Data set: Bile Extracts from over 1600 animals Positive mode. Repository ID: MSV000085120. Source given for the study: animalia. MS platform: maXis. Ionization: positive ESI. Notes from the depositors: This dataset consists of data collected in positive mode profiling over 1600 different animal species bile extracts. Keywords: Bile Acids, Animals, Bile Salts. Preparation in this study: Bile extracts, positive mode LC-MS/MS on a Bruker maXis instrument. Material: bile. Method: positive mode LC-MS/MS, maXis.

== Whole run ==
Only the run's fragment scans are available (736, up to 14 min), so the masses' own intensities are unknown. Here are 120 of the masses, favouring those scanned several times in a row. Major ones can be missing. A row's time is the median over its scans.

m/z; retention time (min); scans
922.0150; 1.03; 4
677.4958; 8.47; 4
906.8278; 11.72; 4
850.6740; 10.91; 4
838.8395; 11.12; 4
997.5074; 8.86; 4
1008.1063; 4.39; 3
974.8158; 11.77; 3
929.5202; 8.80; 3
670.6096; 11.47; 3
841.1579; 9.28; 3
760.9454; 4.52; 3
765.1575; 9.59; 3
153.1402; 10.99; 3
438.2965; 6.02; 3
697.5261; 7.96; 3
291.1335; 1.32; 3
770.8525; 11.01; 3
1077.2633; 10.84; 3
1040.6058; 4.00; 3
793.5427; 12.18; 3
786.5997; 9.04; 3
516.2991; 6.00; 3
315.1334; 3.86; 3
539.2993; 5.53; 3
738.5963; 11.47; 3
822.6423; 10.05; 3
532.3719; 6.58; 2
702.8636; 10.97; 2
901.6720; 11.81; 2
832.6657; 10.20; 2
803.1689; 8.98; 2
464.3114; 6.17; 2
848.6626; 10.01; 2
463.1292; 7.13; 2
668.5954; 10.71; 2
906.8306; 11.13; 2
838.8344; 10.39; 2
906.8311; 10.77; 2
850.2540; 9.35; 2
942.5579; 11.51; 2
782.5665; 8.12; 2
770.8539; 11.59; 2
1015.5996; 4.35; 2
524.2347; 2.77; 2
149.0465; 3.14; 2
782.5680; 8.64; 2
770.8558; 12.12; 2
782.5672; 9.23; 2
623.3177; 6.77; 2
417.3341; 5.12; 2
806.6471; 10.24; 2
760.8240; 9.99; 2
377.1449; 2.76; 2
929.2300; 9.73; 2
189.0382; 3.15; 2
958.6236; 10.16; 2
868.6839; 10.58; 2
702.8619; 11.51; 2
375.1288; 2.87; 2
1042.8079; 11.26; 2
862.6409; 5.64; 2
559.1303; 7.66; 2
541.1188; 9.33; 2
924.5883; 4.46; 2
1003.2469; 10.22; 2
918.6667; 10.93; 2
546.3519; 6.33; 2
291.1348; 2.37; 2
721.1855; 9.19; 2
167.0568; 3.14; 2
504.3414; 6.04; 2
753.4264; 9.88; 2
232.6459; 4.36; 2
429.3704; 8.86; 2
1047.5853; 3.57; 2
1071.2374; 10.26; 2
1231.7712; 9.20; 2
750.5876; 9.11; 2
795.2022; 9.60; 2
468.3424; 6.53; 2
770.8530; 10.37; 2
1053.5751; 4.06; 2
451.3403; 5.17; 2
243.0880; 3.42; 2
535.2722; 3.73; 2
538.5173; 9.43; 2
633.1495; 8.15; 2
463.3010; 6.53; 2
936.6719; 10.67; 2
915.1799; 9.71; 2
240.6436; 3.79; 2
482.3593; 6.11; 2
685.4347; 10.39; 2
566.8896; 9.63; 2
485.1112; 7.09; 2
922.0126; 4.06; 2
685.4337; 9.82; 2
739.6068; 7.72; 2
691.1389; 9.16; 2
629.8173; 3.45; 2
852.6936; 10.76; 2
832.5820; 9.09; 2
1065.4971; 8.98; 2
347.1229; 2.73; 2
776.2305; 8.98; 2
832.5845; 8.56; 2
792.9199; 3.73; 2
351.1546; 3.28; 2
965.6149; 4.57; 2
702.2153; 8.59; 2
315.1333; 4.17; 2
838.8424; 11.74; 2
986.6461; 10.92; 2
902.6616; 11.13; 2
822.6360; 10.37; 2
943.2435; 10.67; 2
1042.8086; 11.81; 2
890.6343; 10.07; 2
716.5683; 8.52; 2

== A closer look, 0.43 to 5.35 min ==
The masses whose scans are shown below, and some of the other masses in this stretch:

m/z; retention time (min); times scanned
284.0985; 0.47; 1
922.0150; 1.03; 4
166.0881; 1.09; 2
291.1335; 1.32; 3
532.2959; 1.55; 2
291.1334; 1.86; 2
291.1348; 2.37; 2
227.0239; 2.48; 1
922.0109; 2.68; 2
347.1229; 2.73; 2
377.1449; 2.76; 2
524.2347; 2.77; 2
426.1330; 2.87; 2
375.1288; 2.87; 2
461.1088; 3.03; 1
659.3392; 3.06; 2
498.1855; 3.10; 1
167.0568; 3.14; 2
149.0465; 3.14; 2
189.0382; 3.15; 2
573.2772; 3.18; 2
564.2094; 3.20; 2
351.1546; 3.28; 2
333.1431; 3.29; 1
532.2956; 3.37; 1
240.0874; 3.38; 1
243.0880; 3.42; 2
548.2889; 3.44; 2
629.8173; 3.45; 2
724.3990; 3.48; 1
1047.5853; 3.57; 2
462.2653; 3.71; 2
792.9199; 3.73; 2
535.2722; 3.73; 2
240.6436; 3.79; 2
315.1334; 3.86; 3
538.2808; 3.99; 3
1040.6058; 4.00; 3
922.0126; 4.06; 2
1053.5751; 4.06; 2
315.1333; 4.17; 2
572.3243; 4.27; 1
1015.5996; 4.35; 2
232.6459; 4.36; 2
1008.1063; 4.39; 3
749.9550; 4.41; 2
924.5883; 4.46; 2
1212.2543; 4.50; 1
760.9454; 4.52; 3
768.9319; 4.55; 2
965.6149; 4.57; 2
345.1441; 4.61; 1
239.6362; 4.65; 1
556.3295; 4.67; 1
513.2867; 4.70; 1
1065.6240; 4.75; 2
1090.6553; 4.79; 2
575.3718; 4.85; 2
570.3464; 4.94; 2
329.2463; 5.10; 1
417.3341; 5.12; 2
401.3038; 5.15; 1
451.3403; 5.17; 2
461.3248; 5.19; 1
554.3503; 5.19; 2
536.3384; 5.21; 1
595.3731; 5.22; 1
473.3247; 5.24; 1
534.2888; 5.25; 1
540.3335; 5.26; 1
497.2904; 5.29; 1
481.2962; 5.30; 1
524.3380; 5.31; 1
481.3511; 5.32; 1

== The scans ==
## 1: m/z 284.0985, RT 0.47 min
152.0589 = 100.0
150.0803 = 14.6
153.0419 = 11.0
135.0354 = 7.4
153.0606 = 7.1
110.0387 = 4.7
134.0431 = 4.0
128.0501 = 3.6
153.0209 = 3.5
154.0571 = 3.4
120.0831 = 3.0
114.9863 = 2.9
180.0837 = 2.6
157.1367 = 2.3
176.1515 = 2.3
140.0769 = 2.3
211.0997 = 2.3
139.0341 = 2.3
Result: C10H14N5O5+; most likely C10H13N5O5 as [M+H]+. No structure assigned. Likely class: Purine nucleosides.
Structure candidates for C10H13N5O5 [M+H]+, most likely first:
Guanosine, Nc1nc2c(ncn2C2OC(CO)C(O)C2O)c(=O)[nH]1 0.42
not listed 0.58
Peak assignments:
153.0419: C5H5N4O2+ (loss of C5H9NO3)

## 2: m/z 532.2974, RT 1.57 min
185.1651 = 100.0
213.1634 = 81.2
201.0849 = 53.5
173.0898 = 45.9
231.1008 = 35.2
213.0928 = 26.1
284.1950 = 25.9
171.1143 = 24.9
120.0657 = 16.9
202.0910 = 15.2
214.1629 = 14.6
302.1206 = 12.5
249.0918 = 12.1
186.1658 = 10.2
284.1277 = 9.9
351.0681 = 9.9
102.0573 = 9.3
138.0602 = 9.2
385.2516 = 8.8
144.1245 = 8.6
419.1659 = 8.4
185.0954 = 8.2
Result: C23H42N5O9+; most likely C23H41N5O9 as [M+H]+. No structure assigned. Likely class: Carboxylic acids and derivatives.
Peak assignments:
120.0657: C4H10NO3+
144.1245: C5H14N5+
171.1143: C8H15N2O2+
185.1651: C10H21N2O+
213.0928: C14H13O2+
213.1634: C16H21+
249.0918: C17H13O2+
302.1206: C8H20N3O9+
385.2516: C16H37N2O8+ (loss of C7H5N3O)

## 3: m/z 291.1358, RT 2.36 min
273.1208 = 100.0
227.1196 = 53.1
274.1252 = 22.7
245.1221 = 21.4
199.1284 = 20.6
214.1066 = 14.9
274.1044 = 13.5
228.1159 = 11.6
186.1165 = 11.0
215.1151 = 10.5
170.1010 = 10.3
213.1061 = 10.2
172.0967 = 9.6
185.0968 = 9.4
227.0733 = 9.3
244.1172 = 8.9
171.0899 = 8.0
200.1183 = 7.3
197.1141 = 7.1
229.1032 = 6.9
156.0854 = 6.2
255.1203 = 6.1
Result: Tentative composition C15H19N2O4+. This scan alone may not settle the call.

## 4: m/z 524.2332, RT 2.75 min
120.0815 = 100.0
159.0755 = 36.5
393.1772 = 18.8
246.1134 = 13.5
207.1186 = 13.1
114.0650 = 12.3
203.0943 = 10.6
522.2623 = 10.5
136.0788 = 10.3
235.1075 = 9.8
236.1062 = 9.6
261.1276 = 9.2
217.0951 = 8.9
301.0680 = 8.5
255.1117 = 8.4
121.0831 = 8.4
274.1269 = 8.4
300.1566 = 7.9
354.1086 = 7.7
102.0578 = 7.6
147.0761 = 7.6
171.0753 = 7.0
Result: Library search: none. No formula scored well. Fragments with one fitting formula: 120.0815 C8H10N+, 114.0650 C4H8N3O+.

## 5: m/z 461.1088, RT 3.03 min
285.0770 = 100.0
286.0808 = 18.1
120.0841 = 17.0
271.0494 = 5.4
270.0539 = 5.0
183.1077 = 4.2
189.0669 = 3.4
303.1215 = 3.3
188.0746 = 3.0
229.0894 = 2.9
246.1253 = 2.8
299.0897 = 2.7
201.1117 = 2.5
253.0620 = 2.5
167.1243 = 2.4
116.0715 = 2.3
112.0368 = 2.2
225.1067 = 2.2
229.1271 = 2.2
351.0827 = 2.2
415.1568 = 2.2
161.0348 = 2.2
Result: C22H21O11+; most likely C22H20O11 as [M+H]+. No structure assigned. Likely class: Flavonoids.
Peak assignments:
285.0770: C16H13O5+ (loss of C6H8O6)

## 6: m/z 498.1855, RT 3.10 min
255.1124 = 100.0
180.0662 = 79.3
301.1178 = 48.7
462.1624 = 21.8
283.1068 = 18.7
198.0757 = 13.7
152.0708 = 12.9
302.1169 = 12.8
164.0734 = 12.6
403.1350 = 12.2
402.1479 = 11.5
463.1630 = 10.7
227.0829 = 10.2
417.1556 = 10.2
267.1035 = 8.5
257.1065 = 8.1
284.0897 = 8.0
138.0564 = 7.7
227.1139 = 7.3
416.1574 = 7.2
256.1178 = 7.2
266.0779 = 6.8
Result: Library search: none. Formula candidates: C25H28N3O8+ 0.09.

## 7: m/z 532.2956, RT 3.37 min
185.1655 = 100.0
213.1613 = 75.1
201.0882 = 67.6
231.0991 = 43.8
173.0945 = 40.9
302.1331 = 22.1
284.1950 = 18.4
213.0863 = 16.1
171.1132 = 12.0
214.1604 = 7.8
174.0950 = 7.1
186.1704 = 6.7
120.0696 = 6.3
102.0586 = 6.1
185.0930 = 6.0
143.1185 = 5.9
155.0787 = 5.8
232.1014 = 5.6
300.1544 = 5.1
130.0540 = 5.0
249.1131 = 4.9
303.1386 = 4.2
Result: C23H42N5O9+; most likely C23H41N5O9 as [M+H]+. No structure assigned. Likely class: Carboxylic acids and derivatives.
Peak assignments:
143.1185: C7H15N2O+
171.1132: C8H15N2O2+
185.0930: C8H13N2O3+
185.1655: C10H21N2O+
201.0882: C8H13N2O4+
213.1613: C11H21N2O2+
214.1604: C15H20N+
231.0991: C9H15N2O5+

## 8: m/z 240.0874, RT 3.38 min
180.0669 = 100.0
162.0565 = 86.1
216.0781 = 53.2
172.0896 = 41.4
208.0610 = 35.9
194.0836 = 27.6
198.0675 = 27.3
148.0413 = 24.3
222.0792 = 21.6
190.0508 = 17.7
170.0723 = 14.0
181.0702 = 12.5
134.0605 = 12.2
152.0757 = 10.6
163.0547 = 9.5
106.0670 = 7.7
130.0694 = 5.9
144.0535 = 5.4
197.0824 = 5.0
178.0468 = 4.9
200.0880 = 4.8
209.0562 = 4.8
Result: C11H14NO5+; most likely C11H13NO5 as [M+H]+. No structure assigned.
Peak assignments:
106.0670: C7H8N+ (loss of C4H6O5)
134.0605: C8H8NO+ (loss of C3H6O4)
148.0413: C8H6NO2+ (loss of C3H8O3)
162.0565: C9H8NO2+ (loss of C2H6O3)
180.0669: C9H10NO3+ (loss of C2H4O2)
190.0508: C10H8NO3+
194.0836: C10H12NO3+ (loss of CH2O2)
197.0824: C10H13O4+ (loss of HNCO)
208.0610: C10H10NO4+ (loss of CH4O)
222.0792: C11H12NO4+ (loss of H2O)

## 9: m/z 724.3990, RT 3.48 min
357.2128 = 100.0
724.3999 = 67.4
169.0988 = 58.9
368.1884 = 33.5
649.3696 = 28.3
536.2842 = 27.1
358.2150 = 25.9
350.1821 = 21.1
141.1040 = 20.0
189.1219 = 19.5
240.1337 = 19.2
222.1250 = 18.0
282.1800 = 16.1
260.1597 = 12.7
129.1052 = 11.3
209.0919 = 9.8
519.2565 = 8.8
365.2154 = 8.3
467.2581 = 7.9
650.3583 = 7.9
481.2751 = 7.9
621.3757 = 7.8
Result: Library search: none. No formula scored well. Mass differences fit C2H5NO2 to 649.3696.

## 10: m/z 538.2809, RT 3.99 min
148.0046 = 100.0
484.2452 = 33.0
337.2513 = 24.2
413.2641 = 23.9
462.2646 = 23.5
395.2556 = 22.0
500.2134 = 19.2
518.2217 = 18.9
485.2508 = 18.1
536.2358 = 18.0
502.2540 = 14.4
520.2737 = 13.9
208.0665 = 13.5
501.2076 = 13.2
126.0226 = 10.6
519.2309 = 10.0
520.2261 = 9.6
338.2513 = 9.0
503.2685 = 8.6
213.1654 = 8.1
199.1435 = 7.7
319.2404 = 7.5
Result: [M+Na]+ of Taurocholic acid (C26H45NO7S); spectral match. CC(CCC(=O)NCCS(=O)(=O)O)C1CCC2C3C(O)CC4CC(O)CCC4(C)C3CC(O)C12C The spectrum does not separate it from CC(CCC(=O)NCCS(=O)(=O)O)C1C(O)CC2C3C(O)CC4CC(O)CCC4(C)C3CCC21C. Compound class: Steroids and steroid derivatives.
Peak assignments:
126.0226: C2H8NO3S+
208.0665: C7H14NO4S+
213.1654: C16H21+
413.2641: C24H38NaO4+ (loss of C2H7NO3S)
485.2508: C23H42NaO7S+ (loss of C3H3N)
520.2737: C26H43NNaO6S+ (loss of H2O)

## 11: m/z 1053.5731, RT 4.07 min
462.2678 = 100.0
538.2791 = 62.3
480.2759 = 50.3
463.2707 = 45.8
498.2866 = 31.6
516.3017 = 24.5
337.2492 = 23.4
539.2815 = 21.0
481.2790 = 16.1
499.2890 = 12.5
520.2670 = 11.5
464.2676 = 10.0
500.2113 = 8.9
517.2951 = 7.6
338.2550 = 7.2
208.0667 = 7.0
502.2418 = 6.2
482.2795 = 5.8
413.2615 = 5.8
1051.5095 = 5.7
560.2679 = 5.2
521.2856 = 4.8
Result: Comes out with scan 10, and the two masses fit one molecule, C26H45NO7S, as [M+Na]+ there and [2M+Na]+ here. That would make the ion C52H90N2NaO14S2+.

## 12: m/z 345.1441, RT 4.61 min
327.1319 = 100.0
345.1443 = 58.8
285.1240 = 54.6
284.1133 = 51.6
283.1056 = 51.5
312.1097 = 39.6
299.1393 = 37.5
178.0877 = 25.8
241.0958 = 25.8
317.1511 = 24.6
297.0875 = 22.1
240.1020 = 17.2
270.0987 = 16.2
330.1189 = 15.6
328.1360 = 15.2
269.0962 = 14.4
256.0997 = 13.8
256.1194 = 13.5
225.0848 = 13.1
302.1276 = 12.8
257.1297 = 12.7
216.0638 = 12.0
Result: C18H21N2O5+; most likely C18H20N2O5 as [M+H]+. No structure assigned.
Peak assignments:
178.0877: C10H12NO2+ (loss of C8H9NO3)
216.0638: C12H10NO3+ (loss of C6H11NO2)
240.1020: C15H14NO2+ (loss of C3H7NO3)
256.1194: C12H18NO5+ (loss of C6H3N)
257.1297: C15H17N2O2+ (loss of C3H4O3)
283.1056: C16H15N2O3+ (loss of C2H6O2)
285.1240: C16H17N2O3+ (loss of C2H4O2)
297.0875: C16H13N2O4+
299.1393: C17H19N2O3+ (loss of CH2O2)
317.1511: C17H21N2O4+ (loss of CO)
327.1319: C18H19N2O4+ (loss of H2O)
345.1443: C18H21N2O5+ (precursor)

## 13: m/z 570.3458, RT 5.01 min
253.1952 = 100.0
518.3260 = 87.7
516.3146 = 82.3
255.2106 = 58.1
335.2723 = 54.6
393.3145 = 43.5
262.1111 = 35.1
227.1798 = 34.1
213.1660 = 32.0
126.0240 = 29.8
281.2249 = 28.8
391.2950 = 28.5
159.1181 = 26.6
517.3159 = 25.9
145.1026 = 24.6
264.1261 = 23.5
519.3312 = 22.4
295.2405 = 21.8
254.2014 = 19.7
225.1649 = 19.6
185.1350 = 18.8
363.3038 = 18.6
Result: C30H52NO7S+; most likely C30H51NO7S as [M+H]+. No structure assigned. Likely class: Steroids and steroid derivatives.
Structure candidates, most likely first:
CC(C=CC(C)C1CCC2C3C(O)CC4CC(O)CCC4(C)C3CC(O)C12C)C(C)C(=O)NCCS(=O)(=O)O as [M+H]+ (in silico) 0.10
CC(CCC(C)(O)C(C)C(=O)NCCS(=O)(=O)O)C1CCC2C3C(O)CC4CC(O)CCC4(C)C3CC(O)C12C as [M+H-H2O]+ (in silico) 0.04
not listed 0.86
Peak assignments:
126.0240: C2H8NO3S+
145.1026: C11H13+
159.1181: C12H15+
225.1649: C17H21+
227.1798: C17H23+
253.1952: C19H25+
255.2106: C19H27+
281.2249: C21H29+
295.2405: C22H31+
363.3038: C27H39+
393.3145: C28H41O+
516.3146: C30H46NO4S+ (loss of 3 H2O)

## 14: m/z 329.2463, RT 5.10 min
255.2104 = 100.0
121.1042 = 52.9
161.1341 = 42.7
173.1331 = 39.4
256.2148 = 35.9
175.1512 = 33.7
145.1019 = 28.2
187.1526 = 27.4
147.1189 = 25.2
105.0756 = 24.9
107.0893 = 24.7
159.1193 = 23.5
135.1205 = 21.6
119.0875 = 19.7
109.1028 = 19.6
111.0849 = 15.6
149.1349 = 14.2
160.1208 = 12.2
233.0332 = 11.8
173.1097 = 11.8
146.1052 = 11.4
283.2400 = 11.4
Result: Ion formula C22H33O2+; adduct and structure open. This scan alone may not settle the call. Some main peaks are unassigned, so the spectrum may be mixed.

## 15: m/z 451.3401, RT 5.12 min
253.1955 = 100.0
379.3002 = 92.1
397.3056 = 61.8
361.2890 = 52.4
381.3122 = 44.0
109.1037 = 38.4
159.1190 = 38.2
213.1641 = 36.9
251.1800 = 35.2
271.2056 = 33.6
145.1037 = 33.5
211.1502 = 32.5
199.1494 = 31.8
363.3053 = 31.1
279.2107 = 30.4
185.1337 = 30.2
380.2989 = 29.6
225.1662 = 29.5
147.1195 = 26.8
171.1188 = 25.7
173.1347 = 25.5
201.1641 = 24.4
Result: Ion formula C27H47O5+; adduct and structure open. This scan alone may not settle the call.

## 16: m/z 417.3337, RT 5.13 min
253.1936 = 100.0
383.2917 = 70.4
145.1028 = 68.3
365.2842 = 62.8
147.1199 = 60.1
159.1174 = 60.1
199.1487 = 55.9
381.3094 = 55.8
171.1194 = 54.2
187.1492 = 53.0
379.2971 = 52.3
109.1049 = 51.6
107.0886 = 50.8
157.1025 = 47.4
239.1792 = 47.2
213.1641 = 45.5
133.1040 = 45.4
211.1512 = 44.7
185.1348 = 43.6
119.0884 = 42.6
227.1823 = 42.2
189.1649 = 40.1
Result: Ion formula C27H45O3+; adduct and structure open.

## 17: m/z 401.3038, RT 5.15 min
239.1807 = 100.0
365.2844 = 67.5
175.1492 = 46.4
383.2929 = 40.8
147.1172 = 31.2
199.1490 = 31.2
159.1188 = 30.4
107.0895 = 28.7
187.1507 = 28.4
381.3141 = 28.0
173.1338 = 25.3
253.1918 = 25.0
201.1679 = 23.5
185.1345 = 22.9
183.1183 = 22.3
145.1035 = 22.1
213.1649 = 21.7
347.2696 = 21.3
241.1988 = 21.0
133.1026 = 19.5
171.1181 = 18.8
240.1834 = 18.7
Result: Level 3: related to the [M+H-2H2O]+ ion of 5beta-Bufol, CC(CCCC(C)(O)CO)C1CCC2C3C(O)CC4CC(O)CCC4(C)C3CC(O)C12C, with -CH4 (-16.0313 Da). 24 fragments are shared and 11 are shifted. That gives C26H41O3+. The link is tentative.
Peak assignments:
133.1026: C10H13+
147.1172: C11H15+
159.1188: C12H15+
171.1181: C13H15+
173.1338: C13H17+
175.1492: C13H19+
183.1183: C14H15+
185.1345: C14H17+
187.1507: C14H19+
199.1490: C15H19+
213.1649: C16H21+ (loss of C10H20O3)
239.1807: C18H23+ (loss of C8H18O3)
365.2844: C26H37O+ (loss of 2 H2O)
383.2929: C26H39O2+ (loss of H2O)

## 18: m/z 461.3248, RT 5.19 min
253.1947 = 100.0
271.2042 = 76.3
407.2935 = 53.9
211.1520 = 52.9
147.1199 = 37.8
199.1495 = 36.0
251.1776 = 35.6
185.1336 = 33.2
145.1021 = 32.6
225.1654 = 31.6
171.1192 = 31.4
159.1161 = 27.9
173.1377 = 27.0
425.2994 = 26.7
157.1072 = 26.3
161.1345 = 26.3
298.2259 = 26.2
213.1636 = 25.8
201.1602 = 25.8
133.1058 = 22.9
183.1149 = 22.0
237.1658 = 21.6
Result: Level 4: C28H45O5+.
Peak assignments:
145.1021: C11H13+
159.1161: C12H15+
161.1345: C12H17+
171.1192: C13H15+
185.1336: C14H17+
199.1495: C15H19+
213.1636: C16H21+
225.1654: C17H21+
237.1658: C18H21+
251.1776: C19H23+
253.1947: C19H25+
271.2042: C19H27O+ (loss of C9H18O4)
407.2935: C28H39O2+ (loss of 3 H2O)

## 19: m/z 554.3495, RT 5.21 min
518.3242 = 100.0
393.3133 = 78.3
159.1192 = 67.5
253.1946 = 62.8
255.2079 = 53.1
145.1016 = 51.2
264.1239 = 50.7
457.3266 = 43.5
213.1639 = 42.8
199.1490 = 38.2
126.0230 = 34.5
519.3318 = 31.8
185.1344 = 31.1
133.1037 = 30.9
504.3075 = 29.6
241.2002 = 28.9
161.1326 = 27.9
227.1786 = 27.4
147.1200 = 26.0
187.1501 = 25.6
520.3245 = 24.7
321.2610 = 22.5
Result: Ion formula C30H52NO6S+; adduct and structure open. Likely class: Steroids and steroid derivatives.
Peak assignments:
126.0230: C2H8NO3S+
133.1037: C7H17S+
145.1016: C11H13+
147.1200: C8H19S+
159.1192: C9H19S+
161.1326: C12H17+
199.1490: C15H19+
213.1639: C16H21+
227.1786: C17H23+
241.2002: C15H29S+
253.1946: C19H25+
264.1239: C14H18NO4+
321.2610: C21H37S+
393.3133: C28H41O+

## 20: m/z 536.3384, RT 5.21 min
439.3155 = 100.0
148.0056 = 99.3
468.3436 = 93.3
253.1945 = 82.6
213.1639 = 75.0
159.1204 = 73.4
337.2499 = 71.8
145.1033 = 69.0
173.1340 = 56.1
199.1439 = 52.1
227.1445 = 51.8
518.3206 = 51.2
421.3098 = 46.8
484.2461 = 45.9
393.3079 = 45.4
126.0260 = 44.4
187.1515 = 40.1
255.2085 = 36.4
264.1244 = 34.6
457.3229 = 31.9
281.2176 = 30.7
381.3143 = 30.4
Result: Tentative composition C30H50NO5S+. Likely class: Steroids and steroid derivatives. This scan alone may not settle the call.
Peak assignments:
148.0056: C4H6NO3S+
159.1204: C9H19S+
173.1340: C13H17+
187.1515: C11H23S+
213.1639: C16H21+
227.1445: C16H19O+
253.1945: C19H25+
381.3143: C27H41O+ (loss of C3H9NO4S)
421.3098: C29H41O2+
468.3436: C30H46NO3+

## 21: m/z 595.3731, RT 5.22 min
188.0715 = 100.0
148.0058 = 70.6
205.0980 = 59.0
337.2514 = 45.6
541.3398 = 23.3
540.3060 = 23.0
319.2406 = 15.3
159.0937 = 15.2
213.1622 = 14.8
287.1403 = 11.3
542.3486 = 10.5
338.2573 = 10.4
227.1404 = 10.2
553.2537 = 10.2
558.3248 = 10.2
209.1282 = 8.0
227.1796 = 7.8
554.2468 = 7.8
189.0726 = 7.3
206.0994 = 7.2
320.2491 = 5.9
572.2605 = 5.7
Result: Tentatively Trp-CA, CC(CCC(=O)NC(Cc1c[nH]c2ccccc12)C(=O)O)C1CCC2C3C(O)CC4CC(O)CCC4(C)C3CC(O)C12C (C35H50N2O6, [M+H]+). Likely class: Steroids and steroid derivatives.
Structure candidates for C35H50N2O6 [M+H]+, most likely first:
Trp-CA, CC(CCC(=O)NC(Cc1c[nH]c2ccccc12)C(=O)O)C1CCC2C3C(O)CC4CC(O)CCC4(C)C3CC(O)C12C 0.66
not listed 0.34
Peak assignments:
159.0937: C10H11N2+
188.0715: C11H10NO2+
205.0980: C11H13N2O2+
209.1282: C11H17N2O2+
227.1404: C11H19N2O3+
227.1796: C17H23+
287.1403: C16H19N2O3+
541.3398: C35H45N2O3+ (loss of 3 H2O)
542.3486: C32H48NO6+ (loss of C3H3N)

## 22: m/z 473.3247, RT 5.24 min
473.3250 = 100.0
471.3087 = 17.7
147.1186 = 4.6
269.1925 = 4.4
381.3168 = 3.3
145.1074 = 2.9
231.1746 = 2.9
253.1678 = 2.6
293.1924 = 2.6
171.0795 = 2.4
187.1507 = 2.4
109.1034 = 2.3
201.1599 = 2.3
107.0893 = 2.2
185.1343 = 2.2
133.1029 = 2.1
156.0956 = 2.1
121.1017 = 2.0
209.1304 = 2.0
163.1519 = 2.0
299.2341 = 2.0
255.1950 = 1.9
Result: Ion formula C29H45O5+; adduct and structure open. This scan alone may not settle the call.

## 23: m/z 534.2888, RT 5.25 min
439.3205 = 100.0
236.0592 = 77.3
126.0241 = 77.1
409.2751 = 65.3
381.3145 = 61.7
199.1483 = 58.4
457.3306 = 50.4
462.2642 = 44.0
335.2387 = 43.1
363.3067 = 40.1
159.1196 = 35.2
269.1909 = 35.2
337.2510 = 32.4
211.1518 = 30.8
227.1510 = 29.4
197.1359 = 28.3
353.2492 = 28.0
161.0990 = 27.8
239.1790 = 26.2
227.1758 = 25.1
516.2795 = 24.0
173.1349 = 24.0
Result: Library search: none. No formula scored well. Mass differences fit H2O to 516.2795.

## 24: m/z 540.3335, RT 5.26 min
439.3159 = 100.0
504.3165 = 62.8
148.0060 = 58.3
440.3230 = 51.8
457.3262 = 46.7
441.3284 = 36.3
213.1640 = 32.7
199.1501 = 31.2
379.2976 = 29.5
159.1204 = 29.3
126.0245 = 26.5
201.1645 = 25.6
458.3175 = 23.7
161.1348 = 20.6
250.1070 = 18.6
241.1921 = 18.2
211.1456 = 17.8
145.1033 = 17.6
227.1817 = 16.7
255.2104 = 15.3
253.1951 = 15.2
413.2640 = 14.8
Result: Tentative composition C29H50NO6S+. Likely class: Steroids and steroid derivatives.
Peak assignments:
148.0060: C4H6NO3S+
159.1204: C9H19S+
161.1348: C9H21S+
201.1645: C15H21+
213.1640: C16H21+
250.1070: C13H16NO4+
253.1951: C19H25+
255.2104: C19H27+
379.2976: C27H39O+
440.3230: C25H46NO3S+ (loss of C4H4O3)
504.3165: C29H46NO4S+ (loss of 2 H2O)

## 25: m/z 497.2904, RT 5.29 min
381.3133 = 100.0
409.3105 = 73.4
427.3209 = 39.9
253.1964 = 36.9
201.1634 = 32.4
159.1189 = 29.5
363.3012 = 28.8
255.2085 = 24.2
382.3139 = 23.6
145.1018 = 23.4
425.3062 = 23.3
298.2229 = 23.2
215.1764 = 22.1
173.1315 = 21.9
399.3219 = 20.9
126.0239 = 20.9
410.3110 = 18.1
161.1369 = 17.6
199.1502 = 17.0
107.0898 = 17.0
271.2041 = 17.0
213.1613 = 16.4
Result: Tentative composition C27H45O6S+.

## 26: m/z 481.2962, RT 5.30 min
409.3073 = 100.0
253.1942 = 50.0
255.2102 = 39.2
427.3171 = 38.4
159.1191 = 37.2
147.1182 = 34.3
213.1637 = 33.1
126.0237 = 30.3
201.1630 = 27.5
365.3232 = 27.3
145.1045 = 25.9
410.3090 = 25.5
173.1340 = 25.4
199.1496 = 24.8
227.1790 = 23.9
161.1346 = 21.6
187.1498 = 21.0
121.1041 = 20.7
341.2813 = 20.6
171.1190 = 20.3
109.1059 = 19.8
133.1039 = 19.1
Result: C27H45O5S+; most likely C27H48O7S as [M+H-2H2O]+. No structure assigned. Likely class: Steroids and steroid derivatives. This scan alone may not settle the call.
Peak assignments:
133.1039: C7H17S+
145.1045: C8H17S+
147.1182: C11H15+
173.1340: C13H17+
187.1498: C14H19+
199.1496: C15H19+
201.1630: C15H21+
213.1637: C16H21+
227.1790: C17H23+
253.1942: C19H25+
255.2102: C19H27+
341.2813: C24H37O+ (loss of C3H8O4S)
365.3232: C24H45S+ (loss of C3O5)

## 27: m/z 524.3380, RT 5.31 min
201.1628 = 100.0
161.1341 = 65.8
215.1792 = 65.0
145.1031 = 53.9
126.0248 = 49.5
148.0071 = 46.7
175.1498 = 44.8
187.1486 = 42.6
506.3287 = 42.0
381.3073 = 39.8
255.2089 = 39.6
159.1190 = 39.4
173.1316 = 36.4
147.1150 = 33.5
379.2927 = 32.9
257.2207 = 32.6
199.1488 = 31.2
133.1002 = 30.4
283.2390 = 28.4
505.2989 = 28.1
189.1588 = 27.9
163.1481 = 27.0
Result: Tentatively 3alpha,7alpha-dihydroxy-5beta-cholestan-26-oyl taurine, CC(CCCC(C)C1CCC2C3C(O)CC4CC(O)CCC4(C)C3CCC12C)C(=O)NCCS(=O)(=O)O or a related isomer (C29H51NO6S, [M+H-H2O]+). Likely class: Steroids and steroid derivatives.
Structure candidates for C29H51NO6S [M+H-H2O]+, most likely first:
3alpha,7alpha-dihydroxy-5beta-cholestan-26-oyl taurine, CC(CCCC(C)C1CCC2C3C(O)CC4CC(O)CCC4(C)C3CCC12C)C(=O)NCCS(=O)(=O)O 0.41
not listed 0.59
Peak assignments:
133.1002: C10H13+
145.1031: C11H13+
148.0071: C4H6NO3S+
161.1341: C12H17+
163.1481: C12H19+
173.1316: C13H17+
175.1498: C13H19+
187.1486: C14H19+
199.1488: C15H19+
201.1628: C15H21+
215.1792: C16H23+
255.2089: C19H27+
506.3287: C29H48NO4S+ (loss of H2O)

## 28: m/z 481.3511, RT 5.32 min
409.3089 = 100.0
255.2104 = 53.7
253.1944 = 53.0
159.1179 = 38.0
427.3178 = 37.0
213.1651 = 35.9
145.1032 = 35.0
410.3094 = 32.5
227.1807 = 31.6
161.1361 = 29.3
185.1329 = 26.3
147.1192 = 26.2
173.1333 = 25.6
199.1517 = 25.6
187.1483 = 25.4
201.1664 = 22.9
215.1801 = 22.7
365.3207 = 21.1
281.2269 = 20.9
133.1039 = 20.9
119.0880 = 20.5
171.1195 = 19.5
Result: Tentatively COC(=O)C(C)CCC(O)C(C)C1CCC2C3C(O)CC4CC(O)CCC4(C)C3CC(O)C12C or a related isomer (C28H48O6, [M+H]+). Likely class: Steroids and steroid derivatives.
Structure candidates for C28H48O6 [M+H]+, most likely first:
COC(=O)C(C)CCC(O)C(C)C1CCC2C3C(O)CC4CC(O)CCC4(C)C3CC(O)C12C 0.28
CC(CCC(C)(O)C(C)C(=O)O)C1CCC2C3C(O)CC4CC(O)CCC4(C)C3CC(O)C12C 0.05
not listed 0.67
Peak assignments:
145.1032: C11H13+
159.1179: C12H15+
173.1333: C13H17+
185.1329: C14H17+
187.1483: C14H19+
201.1664: C15H21+
213.1651: C16H21+
215.1801: C16H23+
227.1807: C17H23+
253.1944: C19H25+
255.2104: C19H27+
365.3207: C27H41+
409.3089: C28H41O2+
427.3178: C28H43O3+ (loss of 3 H2O)

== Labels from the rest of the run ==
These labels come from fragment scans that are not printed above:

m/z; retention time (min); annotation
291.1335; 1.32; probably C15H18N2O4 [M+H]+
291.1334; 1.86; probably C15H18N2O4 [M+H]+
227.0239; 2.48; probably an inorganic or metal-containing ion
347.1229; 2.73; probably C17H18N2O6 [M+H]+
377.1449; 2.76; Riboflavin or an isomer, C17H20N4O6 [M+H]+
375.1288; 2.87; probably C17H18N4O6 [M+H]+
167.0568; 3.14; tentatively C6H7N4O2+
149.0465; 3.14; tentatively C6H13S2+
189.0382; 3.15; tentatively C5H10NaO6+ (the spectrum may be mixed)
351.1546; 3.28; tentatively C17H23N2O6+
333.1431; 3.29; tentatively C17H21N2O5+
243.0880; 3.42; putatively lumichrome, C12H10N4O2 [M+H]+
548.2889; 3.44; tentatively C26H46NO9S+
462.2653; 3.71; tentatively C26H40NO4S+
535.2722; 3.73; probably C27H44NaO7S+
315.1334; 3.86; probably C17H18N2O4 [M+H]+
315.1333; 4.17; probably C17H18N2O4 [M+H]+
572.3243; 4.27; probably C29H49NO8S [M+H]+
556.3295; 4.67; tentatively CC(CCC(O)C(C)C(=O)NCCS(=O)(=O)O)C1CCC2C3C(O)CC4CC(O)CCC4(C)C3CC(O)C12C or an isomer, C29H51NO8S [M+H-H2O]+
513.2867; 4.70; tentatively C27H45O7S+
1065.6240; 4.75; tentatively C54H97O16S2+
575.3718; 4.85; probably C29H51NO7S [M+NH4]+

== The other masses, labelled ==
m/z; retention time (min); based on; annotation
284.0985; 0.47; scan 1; probably C10H13N5O5 [M+H]+
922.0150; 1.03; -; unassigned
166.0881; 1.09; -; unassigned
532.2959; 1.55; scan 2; probably C23H41N5O9 [M+H]+
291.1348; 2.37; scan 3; tentatively C15H19N2O4+
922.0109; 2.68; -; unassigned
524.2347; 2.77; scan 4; unassigned
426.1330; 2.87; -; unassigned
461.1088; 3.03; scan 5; probably C22H20O11 [M+H]+
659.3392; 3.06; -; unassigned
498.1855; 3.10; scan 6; unassigned
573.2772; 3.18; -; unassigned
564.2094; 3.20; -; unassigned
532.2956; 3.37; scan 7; probably C23H41N5O9 [M+H]+
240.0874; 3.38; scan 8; probably C11H13NO5 [M+H]+
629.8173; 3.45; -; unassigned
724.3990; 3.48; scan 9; unassigned
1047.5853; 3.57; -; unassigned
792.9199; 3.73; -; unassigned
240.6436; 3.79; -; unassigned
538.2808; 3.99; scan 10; putatively Taurocholic acid or an isomer, C26H45NO7S [M+Na]+
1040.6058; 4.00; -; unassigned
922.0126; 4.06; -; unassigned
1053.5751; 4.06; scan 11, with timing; probably [2M+Na]+ of the molecule that gives 538.2808 (putatively Taurocholic acid or an isomer)
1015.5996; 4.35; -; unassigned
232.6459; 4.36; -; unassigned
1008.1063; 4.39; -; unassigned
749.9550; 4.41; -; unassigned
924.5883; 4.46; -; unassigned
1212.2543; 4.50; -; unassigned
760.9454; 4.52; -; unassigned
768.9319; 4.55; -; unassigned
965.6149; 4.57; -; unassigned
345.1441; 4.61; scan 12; probably C18H20N2O5 [M+H]+
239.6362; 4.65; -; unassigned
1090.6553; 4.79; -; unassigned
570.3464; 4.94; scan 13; probably C30H51NO7S [M+H]+
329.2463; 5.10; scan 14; probably C22H33O2+ (the spectrum may be mixed)
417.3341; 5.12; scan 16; probably C27H45O3+
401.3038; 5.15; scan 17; C26H41O3+
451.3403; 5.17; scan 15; probably C27H47O5+
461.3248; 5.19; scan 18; C28H45O5+
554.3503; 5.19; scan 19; C30H52NO6S+
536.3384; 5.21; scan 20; tentatively C30H50NO5S+
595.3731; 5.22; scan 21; tentatively Trp-CA, C35H50N2O6 [M+H]+
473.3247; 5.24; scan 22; probably C29H45O5+
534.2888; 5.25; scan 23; unassigned
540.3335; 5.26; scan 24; tentatively C29H50NO6S+
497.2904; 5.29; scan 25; tentatively C27H45O6S+
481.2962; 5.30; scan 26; probably C27H48O7S [M+H-2H2O]+
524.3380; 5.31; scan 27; tentatively 3alpha,7alpha-dihydroxy-5beta-cholestan-26-oyl taurine or an isomer, C29H51NO6S [M+H-H2O]+
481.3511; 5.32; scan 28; tentatively COC(=O)C(C)CCC(O)C(C)C1CCC2C3C(O)CC4CC(O)CCC4(C)C3CC(O)C12C or an isomer, C28H48O6 [M+H]+

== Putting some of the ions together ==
- At 3.99 min, 2 masses probably come from one molecule, putatively Taurocholic acid or an isomer (C26H45NO7S): 538.2808 [M+Na]+ and 1053.5751 [2M+Na]+.